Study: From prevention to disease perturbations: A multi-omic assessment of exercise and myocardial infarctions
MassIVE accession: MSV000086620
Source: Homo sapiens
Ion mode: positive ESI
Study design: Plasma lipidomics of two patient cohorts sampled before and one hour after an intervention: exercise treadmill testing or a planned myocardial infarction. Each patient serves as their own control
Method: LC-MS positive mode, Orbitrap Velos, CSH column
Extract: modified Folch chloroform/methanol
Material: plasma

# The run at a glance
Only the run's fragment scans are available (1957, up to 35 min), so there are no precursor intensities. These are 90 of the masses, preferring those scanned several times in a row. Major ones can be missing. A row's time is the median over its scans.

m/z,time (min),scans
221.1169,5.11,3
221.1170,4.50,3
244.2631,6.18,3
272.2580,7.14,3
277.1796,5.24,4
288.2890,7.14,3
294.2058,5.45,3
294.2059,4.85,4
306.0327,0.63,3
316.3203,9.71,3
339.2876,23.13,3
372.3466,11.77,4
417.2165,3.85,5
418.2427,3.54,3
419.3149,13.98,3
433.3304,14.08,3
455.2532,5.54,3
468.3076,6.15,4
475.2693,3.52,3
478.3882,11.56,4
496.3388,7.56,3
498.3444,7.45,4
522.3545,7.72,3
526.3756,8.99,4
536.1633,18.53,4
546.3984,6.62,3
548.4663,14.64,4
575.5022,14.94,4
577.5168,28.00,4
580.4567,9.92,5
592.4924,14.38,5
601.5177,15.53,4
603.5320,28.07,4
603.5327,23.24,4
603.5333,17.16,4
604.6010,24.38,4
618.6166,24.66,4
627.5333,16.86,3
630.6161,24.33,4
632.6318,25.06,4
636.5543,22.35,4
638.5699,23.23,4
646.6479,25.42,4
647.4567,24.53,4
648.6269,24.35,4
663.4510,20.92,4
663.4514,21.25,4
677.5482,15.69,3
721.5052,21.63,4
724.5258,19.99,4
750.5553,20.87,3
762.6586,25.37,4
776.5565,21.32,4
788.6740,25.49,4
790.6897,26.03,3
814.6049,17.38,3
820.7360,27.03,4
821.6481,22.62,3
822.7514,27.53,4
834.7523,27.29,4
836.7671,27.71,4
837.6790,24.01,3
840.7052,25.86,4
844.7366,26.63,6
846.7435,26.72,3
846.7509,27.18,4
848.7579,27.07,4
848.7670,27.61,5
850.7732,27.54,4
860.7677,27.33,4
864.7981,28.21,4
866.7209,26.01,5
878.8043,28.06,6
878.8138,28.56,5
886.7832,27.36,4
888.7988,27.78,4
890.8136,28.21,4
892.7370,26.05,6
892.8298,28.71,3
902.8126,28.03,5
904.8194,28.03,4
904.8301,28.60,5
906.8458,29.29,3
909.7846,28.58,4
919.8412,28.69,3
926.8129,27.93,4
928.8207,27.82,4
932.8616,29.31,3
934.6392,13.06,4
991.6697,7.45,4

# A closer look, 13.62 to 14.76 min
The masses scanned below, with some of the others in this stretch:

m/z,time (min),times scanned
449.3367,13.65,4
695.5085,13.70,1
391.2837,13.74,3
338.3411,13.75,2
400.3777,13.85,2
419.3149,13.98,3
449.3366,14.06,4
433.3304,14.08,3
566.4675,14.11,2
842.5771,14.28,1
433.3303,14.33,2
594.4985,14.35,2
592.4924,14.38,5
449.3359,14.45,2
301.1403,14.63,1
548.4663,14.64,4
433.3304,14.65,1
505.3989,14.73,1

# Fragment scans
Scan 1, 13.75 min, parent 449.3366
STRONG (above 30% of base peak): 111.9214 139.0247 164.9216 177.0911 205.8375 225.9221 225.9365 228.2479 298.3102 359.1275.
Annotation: Ion formula probably C26H45N2O4+. This scan alone may not settle the call.

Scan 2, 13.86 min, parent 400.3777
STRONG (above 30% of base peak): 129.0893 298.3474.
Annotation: Ion formula probably C24H50NO3+. Estimated probability 0.81.

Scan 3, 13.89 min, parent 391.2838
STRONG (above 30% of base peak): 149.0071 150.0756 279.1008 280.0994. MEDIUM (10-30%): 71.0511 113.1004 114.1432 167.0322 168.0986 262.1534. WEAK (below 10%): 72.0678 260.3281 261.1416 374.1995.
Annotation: Ion formula C24H39O4+; adduct and structure open. This scan alone may not settle the call. Much of the strong signal is not assigned to this ion.

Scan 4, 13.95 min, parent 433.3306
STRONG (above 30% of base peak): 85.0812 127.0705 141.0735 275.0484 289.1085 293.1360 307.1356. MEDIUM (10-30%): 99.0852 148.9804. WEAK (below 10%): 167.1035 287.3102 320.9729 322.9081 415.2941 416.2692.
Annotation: Ion formula probably C27H45O4+. This scan alone may not settle the call. Much of the strong signal is not assigned to this ion.

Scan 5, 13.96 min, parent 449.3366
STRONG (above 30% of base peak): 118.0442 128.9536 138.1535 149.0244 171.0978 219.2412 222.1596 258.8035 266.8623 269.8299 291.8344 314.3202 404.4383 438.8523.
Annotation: Ion formula probably C26H45N2O4+. This scan alone may not settle the call.

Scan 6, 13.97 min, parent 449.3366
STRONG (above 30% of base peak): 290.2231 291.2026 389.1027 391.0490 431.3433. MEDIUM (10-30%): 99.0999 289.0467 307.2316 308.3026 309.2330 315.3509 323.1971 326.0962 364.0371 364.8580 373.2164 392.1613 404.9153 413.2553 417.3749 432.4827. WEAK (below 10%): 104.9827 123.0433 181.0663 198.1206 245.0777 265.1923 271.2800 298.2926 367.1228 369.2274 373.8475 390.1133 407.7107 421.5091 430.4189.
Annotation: Ion formula probably C26H45N2O4+. This scan alone may not settle the call. Much of the strong signal is not assigned to this ion.

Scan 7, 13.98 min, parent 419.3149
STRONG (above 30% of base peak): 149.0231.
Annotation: [M+H]+ of C26H42O4; a weak lead is Octyl decyl phthalate, CCCCCCCCCCOC(=O)c1ccccc1C(=O)OCCCCCCCC or something close to it. Estimated probability 0.51. Likely class: Benzene and substituted derivatives.

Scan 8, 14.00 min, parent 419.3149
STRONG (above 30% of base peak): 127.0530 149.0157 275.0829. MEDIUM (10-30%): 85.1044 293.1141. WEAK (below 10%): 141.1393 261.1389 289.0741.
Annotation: Ion formula probably C26H43O4+. This scan alone may not settle the call. Much of the strong signal is not assigned to this ion.

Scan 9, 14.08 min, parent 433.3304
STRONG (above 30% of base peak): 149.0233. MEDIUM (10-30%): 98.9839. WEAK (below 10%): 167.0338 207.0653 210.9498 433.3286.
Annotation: C27H45O4+; most likely C27H44O4 as [M+H]+. No structure assigned. Estimated probability 0.76. Likely class: Benzene and substituted derivatives.
Chance of each structure for C27H44O4 [M+H]+: 0.10 2-O-decyl 1-O-nonyl benzene-1,2-dicarboxylate, CCCCCCCCCCOC(=O)c1ccccc1C(=O)OCCCCCCCCC; 0.90 not listed

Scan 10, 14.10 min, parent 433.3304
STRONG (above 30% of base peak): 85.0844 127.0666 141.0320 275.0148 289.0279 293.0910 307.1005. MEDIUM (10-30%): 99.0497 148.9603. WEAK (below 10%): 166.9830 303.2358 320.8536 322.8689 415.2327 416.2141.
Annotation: Ion formula probably C27H45O4+. This scan alone may not settle the call. Much of the strong signal is not assigned to this ion.

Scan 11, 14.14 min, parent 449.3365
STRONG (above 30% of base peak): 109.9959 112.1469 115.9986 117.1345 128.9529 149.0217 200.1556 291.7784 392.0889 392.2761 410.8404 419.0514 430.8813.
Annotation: Ion formula probably C26H45N2O4+. This scan alone may not settle the call.

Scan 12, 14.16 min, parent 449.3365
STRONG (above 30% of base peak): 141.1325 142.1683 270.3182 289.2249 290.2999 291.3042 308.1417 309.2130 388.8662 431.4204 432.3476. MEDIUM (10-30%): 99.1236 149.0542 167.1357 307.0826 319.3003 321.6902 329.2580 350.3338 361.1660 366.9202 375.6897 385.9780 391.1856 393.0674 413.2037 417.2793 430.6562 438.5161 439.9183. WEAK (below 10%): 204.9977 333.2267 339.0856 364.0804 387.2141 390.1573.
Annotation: Ion formula probably C26H45N2O4+. This scan alone may not settle the call. Much of the strong signal is not assigned to this ion.

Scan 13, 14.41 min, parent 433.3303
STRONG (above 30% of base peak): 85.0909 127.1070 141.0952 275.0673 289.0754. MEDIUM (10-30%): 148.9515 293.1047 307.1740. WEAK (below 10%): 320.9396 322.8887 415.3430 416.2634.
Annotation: Ion formula probably C27H45O4+. This scan alone may not settle the call. Much of the strong signal is not assigned to this ion.

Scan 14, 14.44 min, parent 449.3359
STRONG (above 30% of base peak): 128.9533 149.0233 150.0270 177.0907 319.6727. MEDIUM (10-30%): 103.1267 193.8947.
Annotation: Ion formula probably C26H45N2O4+.

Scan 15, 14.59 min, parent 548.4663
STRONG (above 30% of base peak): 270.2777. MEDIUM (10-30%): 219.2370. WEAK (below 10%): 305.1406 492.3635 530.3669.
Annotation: Ion formula probably C34H62NO4+. Estimated probability 0.50.

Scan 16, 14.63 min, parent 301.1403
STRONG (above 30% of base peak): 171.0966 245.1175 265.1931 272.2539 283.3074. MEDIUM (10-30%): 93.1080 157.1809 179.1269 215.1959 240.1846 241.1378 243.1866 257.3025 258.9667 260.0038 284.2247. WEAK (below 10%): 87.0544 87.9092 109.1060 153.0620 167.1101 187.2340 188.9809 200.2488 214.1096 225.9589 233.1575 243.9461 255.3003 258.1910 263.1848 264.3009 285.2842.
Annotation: Ion formula probably C16H22NaO4+.

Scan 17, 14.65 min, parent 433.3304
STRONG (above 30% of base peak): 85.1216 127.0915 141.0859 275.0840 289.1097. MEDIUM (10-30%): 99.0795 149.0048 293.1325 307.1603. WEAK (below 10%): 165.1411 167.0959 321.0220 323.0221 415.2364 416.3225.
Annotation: Ion formula probably C27H45O4+. This scan alone may not settle the call. Much of the strong signal is not assigned to this ion.

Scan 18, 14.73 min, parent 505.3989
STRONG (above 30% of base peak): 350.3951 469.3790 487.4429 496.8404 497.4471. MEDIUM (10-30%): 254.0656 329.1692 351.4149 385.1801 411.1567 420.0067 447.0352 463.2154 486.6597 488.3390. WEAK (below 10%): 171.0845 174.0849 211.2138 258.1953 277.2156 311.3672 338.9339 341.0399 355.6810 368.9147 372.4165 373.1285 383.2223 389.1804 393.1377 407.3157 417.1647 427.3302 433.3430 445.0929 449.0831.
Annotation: Precursor loses 2 H2O to 469.3790. Ion formula probably C30H53N2O4+. This scan alone may not settle the call. Much of the strong signal is not assigned to this ion.

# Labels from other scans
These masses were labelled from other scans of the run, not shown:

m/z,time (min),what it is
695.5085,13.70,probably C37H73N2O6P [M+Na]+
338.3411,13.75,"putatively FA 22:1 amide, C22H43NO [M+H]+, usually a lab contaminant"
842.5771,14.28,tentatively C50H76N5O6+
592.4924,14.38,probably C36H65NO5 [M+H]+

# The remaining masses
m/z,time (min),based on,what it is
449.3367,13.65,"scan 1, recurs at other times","tentatively C26H45N2O4+ (perhaps background, or a peak's tail)"
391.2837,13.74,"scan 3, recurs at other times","probably C24H39O4+ (the spectrum may be mixed) (perhaps background, or a peak's tail)"
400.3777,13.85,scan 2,tentatively C24H50NO3+
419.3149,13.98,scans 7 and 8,"tentatively Octyl decyl phthalate or an isomer, C26H42O4 [M+H]+, usually a lab contaminant"
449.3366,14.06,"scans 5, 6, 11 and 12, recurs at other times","tentatively C26H45N2O4+ (perhaps background, or a peak's tail)"
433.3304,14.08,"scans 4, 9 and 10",probably C27H44O4 [M+H]+
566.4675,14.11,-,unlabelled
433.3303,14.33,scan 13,tentatively C27H45O4+ (the spectrum may be mixed)
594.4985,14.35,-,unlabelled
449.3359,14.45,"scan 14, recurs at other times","tentatively C26H45N2O4+ (perhaps background, or a peak's tail)"
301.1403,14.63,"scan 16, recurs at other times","tentatively C16H22NaO4+ (perhaps background, or a peak's tail)"
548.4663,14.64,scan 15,tentatively C34H62NO4+
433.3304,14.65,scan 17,tentatively C27H45O4+ (the spectrum may be mixed)
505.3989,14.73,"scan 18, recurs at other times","tentatively C30H53N2O4+ (the spectrum may be mixed) (perhaps background, or a peak's tail)"